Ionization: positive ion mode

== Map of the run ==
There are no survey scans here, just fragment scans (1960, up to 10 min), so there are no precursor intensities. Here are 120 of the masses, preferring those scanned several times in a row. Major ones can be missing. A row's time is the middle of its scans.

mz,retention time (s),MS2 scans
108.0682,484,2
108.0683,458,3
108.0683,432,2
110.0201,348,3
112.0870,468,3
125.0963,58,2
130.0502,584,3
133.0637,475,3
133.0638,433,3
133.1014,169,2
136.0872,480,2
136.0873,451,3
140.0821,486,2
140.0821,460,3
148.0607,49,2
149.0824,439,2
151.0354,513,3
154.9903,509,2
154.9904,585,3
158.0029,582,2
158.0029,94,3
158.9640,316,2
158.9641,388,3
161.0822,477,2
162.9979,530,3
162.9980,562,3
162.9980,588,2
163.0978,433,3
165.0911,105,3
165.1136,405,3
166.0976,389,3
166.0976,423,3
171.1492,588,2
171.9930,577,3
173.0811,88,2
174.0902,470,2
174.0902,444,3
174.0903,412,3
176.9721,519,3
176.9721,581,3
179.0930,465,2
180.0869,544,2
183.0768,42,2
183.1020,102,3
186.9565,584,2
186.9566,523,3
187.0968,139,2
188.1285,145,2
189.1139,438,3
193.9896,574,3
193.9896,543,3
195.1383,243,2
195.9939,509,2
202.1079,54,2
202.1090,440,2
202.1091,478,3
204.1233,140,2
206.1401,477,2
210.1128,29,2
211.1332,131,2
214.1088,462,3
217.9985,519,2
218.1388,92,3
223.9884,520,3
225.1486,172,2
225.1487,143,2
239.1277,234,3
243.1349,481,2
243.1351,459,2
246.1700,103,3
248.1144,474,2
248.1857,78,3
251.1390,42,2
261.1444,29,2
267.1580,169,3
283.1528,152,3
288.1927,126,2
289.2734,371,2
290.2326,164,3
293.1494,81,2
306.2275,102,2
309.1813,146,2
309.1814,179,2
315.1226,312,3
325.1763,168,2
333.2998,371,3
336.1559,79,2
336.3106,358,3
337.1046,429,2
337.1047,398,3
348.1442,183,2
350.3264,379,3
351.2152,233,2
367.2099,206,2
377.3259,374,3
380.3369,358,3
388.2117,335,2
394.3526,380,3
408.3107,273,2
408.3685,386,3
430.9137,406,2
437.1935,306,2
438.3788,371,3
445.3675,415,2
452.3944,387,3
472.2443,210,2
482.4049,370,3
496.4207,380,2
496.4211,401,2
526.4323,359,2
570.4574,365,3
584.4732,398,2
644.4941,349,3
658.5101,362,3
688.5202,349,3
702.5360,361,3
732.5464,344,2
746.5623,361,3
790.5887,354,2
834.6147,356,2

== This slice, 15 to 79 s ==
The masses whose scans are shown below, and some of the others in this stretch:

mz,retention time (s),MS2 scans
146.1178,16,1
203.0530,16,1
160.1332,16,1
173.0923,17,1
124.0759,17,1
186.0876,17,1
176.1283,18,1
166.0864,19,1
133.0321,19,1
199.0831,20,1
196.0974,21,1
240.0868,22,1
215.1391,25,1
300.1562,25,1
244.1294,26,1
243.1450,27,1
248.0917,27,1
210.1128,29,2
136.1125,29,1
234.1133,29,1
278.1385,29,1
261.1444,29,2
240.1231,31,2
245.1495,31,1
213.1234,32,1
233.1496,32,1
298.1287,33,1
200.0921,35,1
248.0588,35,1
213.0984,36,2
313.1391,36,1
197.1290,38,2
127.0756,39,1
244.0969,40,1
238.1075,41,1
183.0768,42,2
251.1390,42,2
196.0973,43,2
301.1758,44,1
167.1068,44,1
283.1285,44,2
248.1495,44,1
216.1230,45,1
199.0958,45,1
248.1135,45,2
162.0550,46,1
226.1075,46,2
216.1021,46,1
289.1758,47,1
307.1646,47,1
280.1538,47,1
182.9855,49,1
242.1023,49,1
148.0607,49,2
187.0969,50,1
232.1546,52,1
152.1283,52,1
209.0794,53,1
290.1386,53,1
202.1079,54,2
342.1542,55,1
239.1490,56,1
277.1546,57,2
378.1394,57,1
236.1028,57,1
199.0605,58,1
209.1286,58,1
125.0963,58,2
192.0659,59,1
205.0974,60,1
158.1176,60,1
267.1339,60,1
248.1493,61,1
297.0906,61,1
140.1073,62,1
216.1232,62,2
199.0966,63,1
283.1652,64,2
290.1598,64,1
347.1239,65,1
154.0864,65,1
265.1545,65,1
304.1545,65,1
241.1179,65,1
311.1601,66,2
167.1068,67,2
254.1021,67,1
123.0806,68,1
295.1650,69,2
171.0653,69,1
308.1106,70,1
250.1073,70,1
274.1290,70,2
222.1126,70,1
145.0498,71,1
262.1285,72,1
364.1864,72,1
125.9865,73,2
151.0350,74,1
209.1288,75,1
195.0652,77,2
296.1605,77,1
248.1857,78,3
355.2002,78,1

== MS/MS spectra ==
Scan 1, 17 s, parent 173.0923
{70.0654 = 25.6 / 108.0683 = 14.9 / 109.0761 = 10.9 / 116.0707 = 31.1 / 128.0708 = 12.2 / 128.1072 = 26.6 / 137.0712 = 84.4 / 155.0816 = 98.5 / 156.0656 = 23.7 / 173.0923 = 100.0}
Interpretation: Ion C7H13N2O3+, likely [M+H]+ of C7H12N2O3; structure open. Estimated probability 0.76.
Possible structures for C7H12N2O3 [M+H]+ (probability): 4-(1H-imidazol-5-yl)butane-1,2,3-triol, OCC(O)C(O)Cc1cnc[nH]1, p=0.38; not listed, p=0.62
Peak assignments: 173.0923 precursor; 156.0656 C7H10NO3+ (NH3 lost); 155.0816 C7H11N2O2+ (H2O lost); 137.0712 C7H9N2O+ (2 H2O lost); 128.0708 C6H10NO2+ (CH3NO lost); 116.0707 C5H10NO2+ (C2H3NO lost); 109.0761 C6H9N2+ (CH2O2 + H2O lost); 108.0683 C6H8N2+•; 70.0654 C4H8N+ (C3H5NO3 lost)

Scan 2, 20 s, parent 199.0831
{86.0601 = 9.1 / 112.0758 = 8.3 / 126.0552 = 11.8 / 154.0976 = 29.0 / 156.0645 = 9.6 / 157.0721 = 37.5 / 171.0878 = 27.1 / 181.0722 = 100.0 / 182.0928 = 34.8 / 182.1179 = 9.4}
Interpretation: Ion C7H11N4O3+, likely [M+H]+ of C7H10N4O3; structure open. Estimated probability 0.98.
Possible structures for C7H10N4O3 [M+H]+ (probability): 5-Acetylamino-6-amino-3-methyluracil, CC(=O)Nc1c(N)[nH]c(=O)n(C)c1=O, p=0.35; 6-Amino-5-formamido-1,3-dimethyluracil, Cn1c(N)c(NC=O)c(=O)n(C)c1=O, p=0.05; not listed, p=0.60
Peak assignments: 181.0722 C7H9N4O2+ (H2O lost); 171.0878 C6H11N4O2+ (CO lost); 157.0721 C5H9N4O2+ (C2H2O lost); 126.0552 C6H8NO2+ (CH3N3O lost); 112.0758 C6H10NO+ (CHN3O2 lost); 86.0601 C4H8NO+ (C3H3N3O2 lost)

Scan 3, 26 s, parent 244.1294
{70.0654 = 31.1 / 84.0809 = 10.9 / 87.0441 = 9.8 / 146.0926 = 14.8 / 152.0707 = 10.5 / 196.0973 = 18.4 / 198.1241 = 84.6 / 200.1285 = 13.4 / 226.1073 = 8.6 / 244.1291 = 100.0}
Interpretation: Ion C10H18N3O4+, likely [M+H]+ of C10H17N3O4; structure open. Estimated probability 0.78. Likely class: Carboxylic acids and derivatives.
Peak assignments: 244.1291 precursor; 198.1241 C9H16N3O2+ (CH2O2 lost); 152.0707 C8H10NO2+ (C2H8N2O2 lost); 146.0926 C5H12N3O2+ (C5H6O2 lost); 87.0441 C4H7O2+ (C6H11N3O2 lost); 84.0809 C5H10N+ (C5H8N2O4 lost); 70.0654 C4H8N+ (C6H10N2O4 lost)

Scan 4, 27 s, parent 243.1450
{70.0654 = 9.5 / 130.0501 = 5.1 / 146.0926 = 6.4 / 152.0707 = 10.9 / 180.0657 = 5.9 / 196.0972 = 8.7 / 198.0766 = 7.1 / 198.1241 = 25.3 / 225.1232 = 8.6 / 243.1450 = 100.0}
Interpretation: Ion C10H19N4O3+, likely [M+H]+ of C10H18N4O3; structure open. Estimated probability 0.78.
Peak assignments: 243.1450 precursor; 198.1241 C9H16N3O2+ (CH3NO lost); 152.0707 C8H10NO2+ (C2H9N3O lost); 146.0926 C5H12N3O2+ (C5H7NO lost); 130.0501 C5H8NO3+ (C5H11N3 lost); 70.0654 C4H8N+ (C6H11N3O3 lost)

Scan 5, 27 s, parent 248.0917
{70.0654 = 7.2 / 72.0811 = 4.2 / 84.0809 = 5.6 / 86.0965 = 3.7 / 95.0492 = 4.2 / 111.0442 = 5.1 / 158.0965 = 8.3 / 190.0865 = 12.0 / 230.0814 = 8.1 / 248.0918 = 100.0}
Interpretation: Composition C13H14NO4+; not identified further. Estimated probability 0.98.
Peak assignments: 248.0918 precursor; 230.0814 C13H12NO3+ (H2O lost); 190.0865 C11H12NO2+ (C2H2O2 lost); 158.0965 C11H12N+ (C2H2O4 lost); 111.0442 C6H7O2+ (C7H7NO2 lost); 95.0492 C6H7O+ (C7H7NO3 lost); 84.0809 C5H10N+ (C8H4O4 lost); 70.0654 C4H8N+ (C9H6O4 lost)

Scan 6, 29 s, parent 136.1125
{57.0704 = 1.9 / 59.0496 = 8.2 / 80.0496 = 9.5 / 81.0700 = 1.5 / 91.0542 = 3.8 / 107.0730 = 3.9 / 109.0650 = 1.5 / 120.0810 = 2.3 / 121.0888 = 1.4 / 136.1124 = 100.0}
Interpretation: Composition C9H14N+; not identified further. Estimated probability 0.98.
Peak assignments: 136.1124 precursor; 121.0888 C8H11N+•; 120.0810 C8H10N+ (CH4 lost); 107.0730 C7H9N+•; 91.0542 C7H7+ (C2H7N lost); 81.0700 C6H9+ (C3H5N lost); 80.0496 C5H6N+ (C4H8 lost); 57.0704 C4H9+ (C5H5N lost)

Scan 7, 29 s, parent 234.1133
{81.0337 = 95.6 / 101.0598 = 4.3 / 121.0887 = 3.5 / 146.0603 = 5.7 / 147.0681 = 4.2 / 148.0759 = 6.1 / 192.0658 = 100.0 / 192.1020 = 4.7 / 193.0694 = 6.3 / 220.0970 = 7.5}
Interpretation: Mass differences fit C3H6 to 192.0658. Fragments with one fitting formula: 81.0337 C5H5O+. Ranked ion formulas (unconfirmed): C13H16NO3+ 0.37.

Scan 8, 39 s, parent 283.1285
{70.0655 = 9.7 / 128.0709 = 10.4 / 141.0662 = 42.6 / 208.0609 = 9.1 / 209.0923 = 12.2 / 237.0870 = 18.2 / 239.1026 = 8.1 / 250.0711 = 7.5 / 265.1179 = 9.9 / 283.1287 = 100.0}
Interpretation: Ion C13H19N2O5+, likely [M+H]+ of C13H18N2O5; structure open. Estimated probability 0.81.
Peak assignments: 283.1287 precursor; 265.1179 C13H17N2O4+ (H2O lost); 239.1026 C11H15N2O4+ (C2H4O lost); 237.0870 C11H13N2O4+ (C2H6O lost); 209.0923 C10H13N2O3+ (C3H6O2 lost); 208.0609 C10H10NO4+ (C3H9NO lost); 141.0662 C6H9N2O2+ (C7H10O3 lost); 128.0709 C6H10NO2+ (C7H9NO3 lost); 70.0655 C4H8N+

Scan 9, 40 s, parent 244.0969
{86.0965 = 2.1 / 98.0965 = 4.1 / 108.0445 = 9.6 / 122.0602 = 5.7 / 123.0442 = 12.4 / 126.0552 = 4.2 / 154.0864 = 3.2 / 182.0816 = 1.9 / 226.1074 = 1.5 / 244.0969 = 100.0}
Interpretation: Ion C14H14NO3+, likely [M+H]+ of C14H13NO3; structure open. Estimated probability 0.85.
Peak assignments: 244.0969 precursor; 126.0552 C6H8NO2+ (C8H6O lost); 123.0442 C7H7O2+ (C7H7NO lost); 122.0602 C7H8NO+ (C7H6O2 lost); 108.0445 C6H6NO+ (C8H8O2 lost)

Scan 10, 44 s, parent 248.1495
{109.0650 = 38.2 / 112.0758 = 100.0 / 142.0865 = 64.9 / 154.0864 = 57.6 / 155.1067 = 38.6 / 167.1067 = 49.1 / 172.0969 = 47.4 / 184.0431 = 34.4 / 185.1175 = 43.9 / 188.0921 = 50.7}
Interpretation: Ion formula probably C11H22NO5+. Estimated probability 0.78.
Peak assignments: 188.0921 C8H14NO4+ (C3H8O lost); 185.1175 C10H17O3+ (CH5NO2 lost); 172.0969 C8H14NO3+ (C3H8O2 lost); 167.1067 C10H15O2+; 155.1067 C9H15O2+ (C2H7NO3 lost); 154.0864 C8H12NO2+; 142.0865 C7H12NO2+ (C4H10O3 lost); 112.0758 C6H10NO+ (C5H12O4 lost); 109.0650 C7H9O+

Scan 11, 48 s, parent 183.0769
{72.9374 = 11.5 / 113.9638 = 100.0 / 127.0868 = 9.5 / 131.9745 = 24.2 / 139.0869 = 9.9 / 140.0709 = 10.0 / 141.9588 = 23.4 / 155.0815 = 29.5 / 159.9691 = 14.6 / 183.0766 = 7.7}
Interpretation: Ion formula probably C8H11N2O3+. Another ion of the same compound would help confirm this. Some main peaks are unassigned, so the spectrum may be mixed.

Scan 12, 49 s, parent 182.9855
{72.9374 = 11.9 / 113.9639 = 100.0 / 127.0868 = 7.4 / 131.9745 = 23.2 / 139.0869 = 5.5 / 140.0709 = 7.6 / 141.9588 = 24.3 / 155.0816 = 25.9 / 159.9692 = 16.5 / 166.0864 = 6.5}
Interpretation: Likely inorganic or metal-containing ion. Estimated probability 0.80.

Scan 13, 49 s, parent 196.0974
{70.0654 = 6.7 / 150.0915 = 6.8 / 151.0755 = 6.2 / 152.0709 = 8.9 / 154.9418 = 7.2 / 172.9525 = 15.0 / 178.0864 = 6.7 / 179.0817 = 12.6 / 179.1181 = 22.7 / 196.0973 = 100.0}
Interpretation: Ion formula probably C10H14NO3+.

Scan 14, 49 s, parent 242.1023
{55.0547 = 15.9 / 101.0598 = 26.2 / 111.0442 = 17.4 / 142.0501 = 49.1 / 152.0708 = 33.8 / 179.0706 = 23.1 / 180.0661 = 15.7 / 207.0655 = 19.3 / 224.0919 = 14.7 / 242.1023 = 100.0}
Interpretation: Composition C11H16NO5+; not identified further. Estimated probability 1.00.
Peak assignments: 242.1023 precursor; 224.0919 C11H14NO4+ (H2O lost); 207.0655 C11H11O4+ (H2O + NH3 lost); 180.0661 C9H10NO3+ (C2H6O2 lost); 179.0706 C10H11O3+ (CH5NO2 lost); 152.0708 C8H10NO2+ (C3H6O3 lost); 142.0501 C6H8NO3+ (C5H8O2 lost); 111.0442 C6H7O2+ (C5H9NO3 lost); 101.0598 C5H9O2+ (C6H7NO3 lost); 55.0547 C4H7+ (C7H9NO5 lost)

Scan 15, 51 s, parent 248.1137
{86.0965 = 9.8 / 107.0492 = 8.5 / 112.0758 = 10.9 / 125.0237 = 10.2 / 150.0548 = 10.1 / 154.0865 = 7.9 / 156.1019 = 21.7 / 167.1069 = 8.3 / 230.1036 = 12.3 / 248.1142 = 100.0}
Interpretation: Ion formula probably C11H14N5O2+. A better scan would help confirm this.

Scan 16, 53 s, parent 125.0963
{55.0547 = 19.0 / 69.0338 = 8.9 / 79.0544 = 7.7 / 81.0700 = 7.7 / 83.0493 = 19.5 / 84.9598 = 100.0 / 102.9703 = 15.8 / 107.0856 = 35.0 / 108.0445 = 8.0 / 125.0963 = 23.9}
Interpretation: Ion C8H13O+, likely [M+H]+ of C8H12O; structure open. Some main peaks are unassigned, so the spectrum may be mixed.

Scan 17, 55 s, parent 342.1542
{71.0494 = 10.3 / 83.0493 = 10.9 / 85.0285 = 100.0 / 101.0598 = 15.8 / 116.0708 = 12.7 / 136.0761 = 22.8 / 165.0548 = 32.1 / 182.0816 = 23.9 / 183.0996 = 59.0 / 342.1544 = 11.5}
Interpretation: Ion C16H24NO7+, likely [M+H]+ of C16H23NO7; structure open. Estimated probability 0.93.
Peak assignments: 342.1544 precursor; 182.0816 C9H12NO3+ (C7H12O4 lost); 165.0548 C9H9O3+ (C7H15NO4 lost); 136.0761 C8H10NO+; 116.0708 C5H10NO2+; 101.0598 C5H9O2+; 85.0285 C4H5O2+; 83.0493 C5H7O+; 71.0494 C4H7O+

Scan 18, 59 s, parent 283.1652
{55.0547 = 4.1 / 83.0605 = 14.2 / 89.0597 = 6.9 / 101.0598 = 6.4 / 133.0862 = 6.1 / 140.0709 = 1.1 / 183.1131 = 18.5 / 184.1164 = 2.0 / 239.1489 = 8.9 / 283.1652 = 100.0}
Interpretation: Ion formula probably C14H23N2O4+. Another ion of the same compound would help confirm this. Estimated probability 0.74.
Peak assignments: 283.1652 precursor; 183.1131 C9H15N2O2+ (C5H8O2 lost); 140.0709 C7H10NO2+ (C7H13NO2 lost); 101.0598 C5H9O2+ (C9H14N2O2 lost); 83.0605 C4H7N2+; 55.0547 C4H7+

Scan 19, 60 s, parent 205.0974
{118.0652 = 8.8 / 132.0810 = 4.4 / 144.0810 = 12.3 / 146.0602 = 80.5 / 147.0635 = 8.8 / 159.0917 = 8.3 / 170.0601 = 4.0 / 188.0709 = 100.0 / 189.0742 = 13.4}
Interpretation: Tryptophan, C11H12N2O2, [M+H]+, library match (level 2). SMILES NC(Cc1c[nH]c2ccccc12)C(=O)O The isomer O=C(O)CNCc1c[nH]c2ccccc12 fits about as well.
Peak assignments: 188.0709 C11H10NO2+ (NH3 lost); 170.0601 C11H8NO+ (H2O + NH3 lost); 159.0917 C10H11N2+ (CH2O2 lost); 146.0602 C9H8NO+ (C2H5NO lost); 144.0810 C10H10N+ (CH3NO2 lost); 132.0810 C9H10N+ (C2H3NO2 lost); 118.0652 C8H8N+ (C3H5NO2 lost)

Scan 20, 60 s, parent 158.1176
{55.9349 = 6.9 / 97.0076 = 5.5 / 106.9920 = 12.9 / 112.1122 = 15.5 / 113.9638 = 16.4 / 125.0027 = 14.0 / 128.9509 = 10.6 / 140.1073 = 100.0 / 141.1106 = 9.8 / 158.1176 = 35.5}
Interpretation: Composition C8H16NO2+; not identified further. Estimated probability 1.00.
Peak assignments: 158.1176 precursor; 140.1073 C8H14NO+ (H2O lost); 112.1122 C7H14N+ (CH2O2 lost)

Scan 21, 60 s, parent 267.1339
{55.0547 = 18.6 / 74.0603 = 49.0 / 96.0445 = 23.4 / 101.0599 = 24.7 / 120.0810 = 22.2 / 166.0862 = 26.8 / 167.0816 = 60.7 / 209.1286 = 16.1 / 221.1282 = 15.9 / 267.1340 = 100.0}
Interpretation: Tentatively H-Thr-Phe-OH, CC(O)C(N)C(=O)NC(Cc1ccccc1)C(=O)O or a related isomer (C13H18N2O4, [M+H]+). Estimated probability 0.60.
Peak assignments: 267.1340 precursor; 221.1282 C12H17N2O2+ (CH2O2 lost); 209.1286 C11H17N2O2+ (C2H2O2 lost); 167.0816 C8H11N2O2+ (C5H8O2 lost); 166.0862 C9H12NO2+ (C4H7NO2 lost); 120.0810 C8H10N+ (C5H9NO4 lost); 101.0599 C5H9O2+ (C8H10N2O2 lost); 96.0445 C5H6NO+ (C8H13NO3 lost); 74.0603 C3H8NO+ (C10H11NO3 lost); 55.0547 C4H7+

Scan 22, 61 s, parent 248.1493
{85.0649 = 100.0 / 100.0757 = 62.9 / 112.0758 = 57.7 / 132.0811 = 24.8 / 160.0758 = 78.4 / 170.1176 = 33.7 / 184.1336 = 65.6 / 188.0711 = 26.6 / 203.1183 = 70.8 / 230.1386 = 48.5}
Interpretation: Ion C11H22NO5+, likely [M+H]+ of C11H21NO5; structure open. Estimated probability 0.96.
Peak assignments: 230.1386 C11H20NO4+ (H2O lost); 184.1336 C10H18NO2+ (CH2O2 + H2O lost); 170.1176 C9H16NO2+ (C2H6O3 lost); 160.0758 C10H10NO+; 132.0811 C9H10N+; 112.0758 C6H10NO+ (C5H12O4 lost); 100.0757 C5H10NO+ (C6H12O4 lost); 85.0649 C5H9O+ (C6H13NO4 lost)

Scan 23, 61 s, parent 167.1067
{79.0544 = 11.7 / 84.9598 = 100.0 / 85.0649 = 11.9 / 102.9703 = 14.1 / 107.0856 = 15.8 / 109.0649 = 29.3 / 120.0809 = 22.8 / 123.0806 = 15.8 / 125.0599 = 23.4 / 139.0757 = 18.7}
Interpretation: Mass differences fit C2H4 to 139.0757, C3H6 to 125.0599, C2H4O2 to 107.0856. Fragments with one fitting formula: 139.0757 C8H11O2+, 125.0599 C7H9O2+, 123.0806 C8H11O+, 120.0809 C8H10N+, 109.0649 C7H9O+, 107.0856 C8H11+, 85.0649 C5H9O+, 79.0544 C6H7+. Possible markers: 120.0809 (phenylalanine immonium).

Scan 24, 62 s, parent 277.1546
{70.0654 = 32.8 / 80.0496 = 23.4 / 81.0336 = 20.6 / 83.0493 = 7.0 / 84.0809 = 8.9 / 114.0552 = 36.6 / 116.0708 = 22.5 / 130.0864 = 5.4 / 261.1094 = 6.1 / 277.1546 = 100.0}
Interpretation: Tentatively O=C(O)C1CCCN1C(=O)CCCC[n+]1ccccc1 (C15H21N2O3, [M]+). Estimated probability 0.64. Likely class: Carboxylic acids and derivatives. A better scan would help confirm this.
Possible structures for C15H21N2O3 [M]+ (probability): O=C(O)C1CCCN1C(=O)CCCC[n+]1ccccc1, p=0.64; not listed, p=0.36
Peak assignments: 277.1546 precursor; 130.0864 C6H12NO2+ (C9H9NO lost); 116.0708 C5H10NO2+ (C10H11NO lost); 114.0552 C5H8NO2+ (C10H13NO lost); 84.0809 C5H10N+ (C10H11NO3 lost); 83.0493 C5H7O+ (C10H14N2O2 lost); 81.0336 C5H5O+ (C10H16N2O2 lost); 80.0496 C5H6N+ (C10H15NO3 lost); 70.0654 C4H8N+

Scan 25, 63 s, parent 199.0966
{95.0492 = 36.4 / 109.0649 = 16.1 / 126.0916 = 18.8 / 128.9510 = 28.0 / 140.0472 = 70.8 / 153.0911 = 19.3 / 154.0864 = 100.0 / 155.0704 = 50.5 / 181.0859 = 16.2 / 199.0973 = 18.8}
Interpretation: Ion C10H15O4+, likely [M+H]+ of C10H14O4; structure open. Estimated probability 0.77.
Peak assignments: 199.0973 precursor; 181.0859 C10H13O3+ (H2O lost); 155.0704 C8H11O3+ (C2H4O lost); 153.0911 C9H13O2+ (CH2O2 lost); 140.0472 C7H8O3+•; 109.0649 C7H9O+ (C3H6O3 lost); 95.0492 C6H7O+ (C4H8O3 lost)

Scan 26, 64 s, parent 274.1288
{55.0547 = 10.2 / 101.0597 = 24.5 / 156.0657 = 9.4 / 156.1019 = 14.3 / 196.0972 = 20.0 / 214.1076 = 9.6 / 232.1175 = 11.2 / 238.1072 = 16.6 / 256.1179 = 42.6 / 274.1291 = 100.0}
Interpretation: Composition C12H20NO6+; not identified further. Estimated probability 0.99.
Peak assignments: 274.1291 precursor; 256.1179 C12H18NO5+ (H2O lost); 238.1072 C12H16NO4+ (2 H2O lost); 232.1175 C10H18NO5+ (C2H2O lost); 214.1076 C10H16NO4+ (C2H4O2 lost); 196.0972 C10H14NO3+ (C2H6O3 lost); 156.1019 C8H14NO2+ (C4H6O4 lost); 156.0657 C7H10NO3+ (C5H10O3 lost); 101.0597 C5H9O2+ (C7H11NO4 lost); 55.0547 C4H7+

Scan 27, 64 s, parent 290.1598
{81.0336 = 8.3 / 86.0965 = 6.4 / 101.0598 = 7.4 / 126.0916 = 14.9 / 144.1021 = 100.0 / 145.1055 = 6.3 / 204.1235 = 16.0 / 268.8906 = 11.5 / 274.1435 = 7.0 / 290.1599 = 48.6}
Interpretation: Ion C13H24NO6+, likely [M+H]+ of C13H23NO6; structure open. Estimated probability 0.75.
Peak assignments: 290.1599 precursor; 204.1235 C9H18NO4+ (C4H6O2 lost); 144.1021 C7H14NO2+ (C6H10O4 lost); 126.0916 C7H12NO+ (C6H12O5 lost); 101.0598 C5H9O2+ (C8H15NO4 lost); 86.0965 C5H12N+; 81.0336 C5H5O+

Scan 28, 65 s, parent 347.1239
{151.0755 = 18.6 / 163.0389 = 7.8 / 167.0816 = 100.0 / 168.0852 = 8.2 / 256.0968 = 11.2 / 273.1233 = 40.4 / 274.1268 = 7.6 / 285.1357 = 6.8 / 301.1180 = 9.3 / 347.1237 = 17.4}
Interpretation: Ion C17H19N2O6+, likely [M+H]+ of C17H18N2O6; structure open. Estimated probability 0.94.
Peak assignments: 347.1237 precursor; 301.1180 C16H17N2O4+ (CH2O2 lost); 273.1233 C15H17N2O3+ (C2H2O3 lost); 256.0968 C15H14NO3+ (C2H5NO3 lost); 167.0816 C8H11N2O2+ (C9H8O4 lost); 163.0389 C9H7O3+ (C8H12N2O3 lost); 151.0755 C9H11O2+ (C8H8N2O4 lost)

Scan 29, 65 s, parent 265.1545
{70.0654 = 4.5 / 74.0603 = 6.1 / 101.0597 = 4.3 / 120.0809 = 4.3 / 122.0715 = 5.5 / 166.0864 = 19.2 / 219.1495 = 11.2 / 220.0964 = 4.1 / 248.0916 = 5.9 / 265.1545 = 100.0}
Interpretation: Composition C14H21N2O3+; not identified further. Estimated probability 0.98.
Peak assignments: 265.1545 precursor; 220.0964 C12H14NO3+ (C2H7N lost); 219.1495 C13H19N2O+ (CH2O2 lost); 166.0864 C9H12NO2+ (C5H9NO lost); 120.0809 C8H10N+ (C6H11NO3 lost); 101.0597 C5H9O2+ (C9H12N2O lost); 74.0603 C3H8NO+ (C11H13NO2 lost); 70.0654 C4H8N+ (C10H13NO3 lost)

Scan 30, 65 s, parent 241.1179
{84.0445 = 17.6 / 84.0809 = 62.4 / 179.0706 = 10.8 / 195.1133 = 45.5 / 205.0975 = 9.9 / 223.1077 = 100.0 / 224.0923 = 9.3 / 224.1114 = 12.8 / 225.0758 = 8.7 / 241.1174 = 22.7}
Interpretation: Ion C11H17N2O4+, likely [M+H]+ of C11H16N2O4; structure open. Estimated probability 0.84.
Peak assignments: 241.1174 precursor; 224.0923 C11H14NO4+ (NH3 lost); 223.1077 C11H15N2O3+ (H2O lost); 205.0975 C11H13N2O2+ (2 H2O lost); 195.1133 C10H15N2O2+ (CH2O2 lost); 179.0706 C10H11O3+ (CH6N2O lost); 84.0809 C5H10N+ (C6H7NO4 lost); 84.0445 C4H6NO+ (C7H11NO3 lost)

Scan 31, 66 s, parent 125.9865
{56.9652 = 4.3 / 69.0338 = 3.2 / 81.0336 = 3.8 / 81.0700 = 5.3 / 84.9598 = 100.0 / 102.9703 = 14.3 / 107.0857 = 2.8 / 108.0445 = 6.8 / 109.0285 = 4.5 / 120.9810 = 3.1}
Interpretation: Reads as calcium adduct ion (CaC3H4NO2+). Estimated probability 0.65.

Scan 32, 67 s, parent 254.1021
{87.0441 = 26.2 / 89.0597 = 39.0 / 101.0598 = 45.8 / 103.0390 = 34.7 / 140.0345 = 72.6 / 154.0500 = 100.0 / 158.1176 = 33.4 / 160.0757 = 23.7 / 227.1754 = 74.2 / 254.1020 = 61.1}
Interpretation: Ion C12H16NO5+, likely [M+H]+ of C12H15NO5; structure open. Estimated probability 0.95.
Peak assignments: 254.1020 precursor; 160.0757 C10H10NO+ (C2H6O4 lost); 154.0500 C7H8NO3+ (C5H8O2 lost); 140.0345 C6H6NO3+ (C6H10O2 lost); 103.0390 C4H7O3+ (C8H9NO2 lost); 101.0598 C5H9O2+ (C7H7NO3 lost); 89.0597 C4H9O2+ (C8H7NO3 lost); 87.0441 C4H7O2+ (C8H9NO3 lost)

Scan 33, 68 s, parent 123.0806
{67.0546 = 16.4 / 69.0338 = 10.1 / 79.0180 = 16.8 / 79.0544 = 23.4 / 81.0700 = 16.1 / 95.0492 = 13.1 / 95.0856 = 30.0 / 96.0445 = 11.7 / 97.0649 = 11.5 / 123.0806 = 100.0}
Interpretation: Ion C8H11O+, likely [M+H]+ of C8H10O; structure open. Estimated probability 0.81.
Possible structures for C8H10O [M+H]+ (probability): 1-Phenylethanol, CC(O)c1ccccc1, p=0.12; 2-Phenylethanol, OCCc1ccccc1, p=0.05; 2-Methylbenzyl alcohol, Cc1ccccc1CO, p=0.05; not listed, p=0.78
Peak assignments: 123.0806 precursor; 97.0649 C6H9O+ (C2H2 lost); 95.0856 C7H11+ (CO lost); 95.0492 C6H7O+ (C2H4 lost); 81.0700 C6H9+ (C2H2O lost); 79.0544 C6H7+ (C2H4O lost); 79.0180 C5H3O+ (C3H8 lost); 69.0338 C4H5O+ (C4H6 lost); 67.0546 C5H7+ (C3H4O lost)

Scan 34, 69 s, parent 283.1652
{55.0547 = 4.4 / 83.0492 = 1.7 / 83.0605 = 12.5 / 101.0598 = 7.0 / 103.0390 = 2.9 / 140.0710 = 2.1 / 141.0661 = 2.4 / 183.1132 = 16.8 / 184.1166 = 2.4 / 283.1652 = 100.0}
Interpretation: Ion formula probably C14H23N2O4+. Estimated probability 0.64.
Peak assignments: 283.1652 precursor; 183.1132 C9H15N2O2+ (C5H8O2 lost); 141.0661 C6H9N2O2+ (C8H14O2 lost); 140.0710 C7H10NO2+ (C7H13NO2 lost); 103.0390 C4H7O3+ (C10H16N2O lost); 101.0598 C5H9O2+ (C9H14N2O2 lost); 83.0605 C4H7N2+; 83.0492 C5H7O+; 55.0547 C4H7+

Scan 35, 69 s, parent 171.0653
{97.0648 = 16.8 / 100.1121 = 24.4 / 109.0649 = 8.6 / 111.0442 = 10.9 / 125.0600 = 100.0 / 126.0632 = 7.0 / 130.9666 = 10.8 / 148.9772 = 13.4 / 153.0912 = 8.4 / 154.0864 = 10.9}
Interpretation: Ion C8H11O4+, likely [M+H]+ of C8H10O4; structure open. Estimated probability 0.93.
Peak assignments: 125.0600 C7H9O2+ (CH2O2 lost); 111.0442 C6H7O2+ (C2H4O2 lost); 109.0649 C7H9O+ (CH2O3 lost); 97.0648 C6H9O+ (C2H2O3 lost)

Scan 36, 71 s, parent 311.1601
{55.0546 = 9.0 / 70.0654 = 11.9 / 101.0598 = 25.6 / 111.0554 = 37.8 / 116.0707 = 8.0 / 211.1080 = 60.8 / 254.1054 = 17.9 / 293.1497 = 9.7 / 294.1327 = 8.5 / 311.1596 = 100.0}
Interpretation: Ion formula probably C15H23N2O5+. A better scan would help confirm this. Estimated probability 0.81.
Peak assignments: 311.1596 precursor; 293.1497 C15H21N2O4+ (H2O lost); 211.1080 C10H15N2O3+ (C5H8O2 lost); 116.0707 C5H10NO2+ (C10H13NO3 lost); 111.0554 C5H7N2O+; 101.0598 C5H9O2+; 70.0654 C4H8N+; 55.0546 C4H7+

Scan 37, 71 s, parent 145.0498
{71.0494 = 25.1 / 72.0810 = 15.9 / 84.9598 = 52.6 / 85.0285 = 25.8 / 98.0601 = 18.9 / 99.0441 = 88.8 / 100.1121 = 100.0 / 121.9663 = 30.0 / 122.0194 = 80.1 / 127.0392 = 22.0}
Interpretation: Composition C6H9O4+; not identified further. Some main peaks are unassigned, so the spectrum may be mixed.

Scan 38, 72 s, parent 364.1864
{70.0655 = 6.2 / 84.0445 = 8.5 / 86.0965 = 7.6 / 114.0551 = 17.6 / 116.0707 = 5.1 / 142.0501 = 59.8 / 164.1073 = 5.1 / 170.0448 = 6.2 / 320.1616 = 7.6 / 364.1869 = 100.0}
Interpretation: Ion formula probably C18H26N3O5+. This spectrum alone may not be enough to confirm it. Estimated probability 0.62.
Possible structures for C18H25N3O5 [M+H]+ (probability): Libenzapril, NCCCCC(NC1CCc2ccccc2N(CC(=O)O)C1=O)C(=O)O, p=0.10; not listed, p=0.90
Peak assignments: 364.1869 precursor; 320.1616 C16H22N3O4+ (C2H4O lost); 170.0448 C7H8NO4+ (C11H18N2O lost); 164.1073 C10H14NO+; 142.0501 C6H8NO3+; 116.0707 C5H10NO2+; 114.0551 C5H8NO2+; 86.0965 C5H12N+; 84.0445 C4H6NO+; 70.0655 C4H8N+

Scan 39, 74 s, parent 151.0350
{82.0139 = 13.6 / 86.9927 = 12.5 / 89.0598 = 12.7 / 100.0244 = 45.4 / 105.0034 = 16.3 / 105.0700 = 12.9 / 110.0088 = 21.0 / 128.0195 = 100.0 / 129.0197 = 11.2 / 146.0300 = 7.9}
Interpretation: Reads as magnesium adduct ion (MgC5H7N2O2+). Estimated probability 0.79.

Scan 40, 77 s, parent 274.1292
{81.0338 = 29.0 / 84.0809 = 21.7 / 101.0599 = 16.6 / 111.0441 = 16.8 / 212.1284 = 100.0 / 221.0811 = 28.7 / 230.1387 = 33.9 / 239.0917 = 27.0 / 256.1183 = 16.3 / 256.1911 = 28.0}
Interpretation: Ion formula probably C12H20NO6+. Estimated probability 0.62.
Peak assignments: 256.1183 C12H18NO5+ (H2O lost); 239.0917 C12H15O5+ (H2O + NH3 lost); 230.1387 C11H20NO4+ (CO2 lost); 221.0811 C12H13O4+ (2 H2O + NH3 lost); 212.1284 C11H18NO3+ (CH2O3 lost); 111.0441 C6H7O2+ (C6H13NO4 lost); 101.0599 C5H9O2+ (C7H11NO4 lost); 84.0809 C5H10N+ (C7H10O6 lost); 81.0338 C5H5O+ (C7H15NO5 lost)

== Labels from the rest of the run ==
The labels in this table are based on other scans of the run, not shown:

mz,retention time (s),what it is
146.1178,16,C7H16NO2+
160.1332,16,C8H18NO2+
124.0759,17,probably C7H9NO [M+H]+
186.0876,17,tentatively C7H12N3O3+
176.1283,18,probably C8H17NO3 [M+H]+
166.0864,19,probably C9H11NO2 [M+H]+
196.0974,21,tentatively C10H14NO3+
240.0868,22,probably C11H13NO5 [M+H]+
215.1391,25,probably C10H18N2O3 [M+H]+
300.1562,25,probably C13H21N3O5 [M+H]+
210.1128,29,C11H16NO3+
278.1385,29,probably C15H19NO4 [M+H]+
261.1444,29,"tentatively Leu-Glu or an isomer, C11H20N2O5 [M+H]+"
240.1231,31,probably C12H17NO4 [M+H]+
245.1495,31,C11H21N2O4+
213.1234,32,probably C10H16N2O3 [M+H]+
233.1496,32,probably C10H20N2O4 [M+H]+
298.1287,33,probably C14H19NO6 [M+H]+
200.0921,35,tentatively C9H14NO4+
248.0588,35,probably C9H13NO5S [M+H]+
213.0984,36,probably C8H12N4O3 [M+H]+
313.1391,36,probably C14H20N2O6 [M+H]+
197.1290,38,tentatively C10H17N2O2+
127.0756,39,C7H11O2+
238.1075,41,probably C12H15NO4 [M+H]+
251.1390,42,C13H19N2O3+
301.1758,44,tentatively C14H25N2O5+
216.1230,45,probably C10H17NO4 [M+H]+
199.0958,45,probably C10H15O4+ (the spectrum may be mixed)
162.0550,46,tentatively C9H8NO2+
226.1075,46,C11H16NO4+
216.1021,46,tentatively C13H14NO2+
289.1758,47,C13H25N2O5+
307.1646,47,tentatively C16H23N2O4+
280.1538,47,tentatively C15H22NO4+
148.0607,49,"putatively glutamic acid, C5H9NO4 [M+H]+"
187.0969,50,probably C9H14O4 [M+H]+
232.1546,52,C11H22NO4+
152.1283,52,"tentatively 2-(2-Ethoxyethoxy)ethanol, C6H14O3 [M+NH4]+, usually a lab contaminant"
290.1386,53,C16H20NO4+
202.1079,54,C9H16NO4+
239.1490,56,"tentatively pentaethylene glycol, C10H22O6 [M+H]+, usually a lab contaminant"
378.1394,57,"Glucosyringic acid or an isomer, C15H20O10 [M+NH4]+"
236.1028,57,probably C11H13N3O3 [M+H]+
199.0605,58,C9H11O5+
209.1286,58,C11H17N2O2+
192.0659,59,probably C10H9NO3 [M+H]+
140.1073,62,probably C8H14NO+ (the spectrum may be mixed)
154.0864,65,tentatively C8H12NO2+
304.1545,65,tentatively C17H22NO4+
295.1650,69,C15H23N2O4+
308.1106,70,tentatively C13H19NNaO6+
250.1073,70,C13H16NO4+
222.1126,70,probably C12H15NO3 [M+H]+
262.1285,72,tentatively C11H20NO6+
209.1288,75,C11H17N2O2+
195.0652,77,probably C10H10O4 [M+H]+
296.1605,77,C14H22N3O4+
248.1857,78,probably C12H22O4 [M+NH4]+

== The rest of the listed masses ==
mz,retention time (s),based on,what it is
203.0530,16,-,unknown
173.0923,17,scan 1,probably C7H12N2O3 [M+H]+
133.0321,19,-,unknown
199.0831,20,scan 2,probably C7H10N4O3 [M+H]+
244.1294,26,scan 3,probably C10H17N3O4 [M+H]+
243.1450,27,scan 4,probably C10H18N4O3 [M+H]+
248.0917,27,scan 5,C13H14NO4+
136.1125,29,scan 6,C9H14N+
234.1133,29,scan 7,unknown
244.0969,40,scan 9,probably C14H13NO3 [M+H]+
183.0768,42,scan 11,tentatively C8H11N2O3+ (the spectrum may be mixed)
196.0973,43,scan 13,tentatively C10H14NO3+
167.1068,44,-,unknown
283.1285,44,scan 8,probably C13H18N2O5 [M+H]+
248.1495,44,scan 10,tentatively C11H22NO5+
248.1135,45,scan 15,tentatively C11H14N5O2+
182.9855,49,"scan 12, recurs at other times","probably an inorganic or metal-containing ion (perhaps background, or a peak's tail)"
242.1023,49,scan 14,C11H16NO5+
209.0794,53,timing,probably [M+Na]+ of the molecule that gives 187.0969 (C9H14O4)
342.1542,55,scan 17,probably C16H23NO7 [M+H]+
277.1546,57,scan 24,"tentatively O=C(O)C1CCCN1C(=O)CCCC[n+]1ccccc1, C15H21N2O3 [M]+"
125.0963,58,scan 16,probably C8H12O [M+H]+ (the spectrum may be mixed)
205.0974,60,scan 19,"putatively Tryptophan or an isomer, C11H12N2O2 [M+H]+"
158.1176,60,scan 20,C8H16NO2+
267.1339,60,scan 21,"tentatively H-Thr-Phe-OH or an isomer, C13H18N2O4 [M+H]+"
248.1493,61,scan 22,probably C11H21NO5 [M+H]+
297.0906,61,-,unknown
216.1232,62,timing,probably [M+NH4]+ of the molecule that gives 199.0966 (C10H14O4)
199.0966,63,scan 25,probably C10H14O4 [M+H]+
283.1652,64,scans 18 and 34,tentatively C14H23N2O4+
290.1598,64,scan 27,probably C13H23NO6 [M+H]+
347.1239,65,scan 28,probably C17H18N2O6 [M+H]+
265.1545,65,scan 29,C14H21N2O3+
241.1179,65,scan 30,probably C11H16N2O4 [M+H]+
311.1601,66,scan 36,tentatively C15H23N2O5+
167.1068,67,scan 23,unknown
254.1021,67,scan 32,probably C12H15NO5 [M+H]+
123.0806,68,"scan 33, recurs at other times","probably C8H10O [M+H]+ (perhaps background, or a peak's tail)"
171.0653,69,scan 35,probably C8H10O4 [M+H]+
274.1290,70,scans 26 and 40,C12H20NO6+
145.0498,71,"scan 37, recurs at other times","probably C6H9O4+ (the spectrum may be mixed) (perhaps background, or a peak's tail)"
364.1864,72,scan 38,tentatively C18H26N3O5+
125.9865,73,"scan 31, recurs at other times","probably a calcium adduct ion (perhaps background, or a peak's tail)"
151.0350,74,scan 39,probably a magnesium adduct ion
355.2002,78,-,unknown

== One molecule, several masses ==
- At 50 s, 2 masses probably come from one molecule, C9H14O4: 187.0969 [M+H]+ and 209.0794 [M+Na]+.
- At 63 s, 2 masses probably come from one molecule, C10H14O4: 199.0966 [M+H]+ and 216.1232 [M+NH4]+.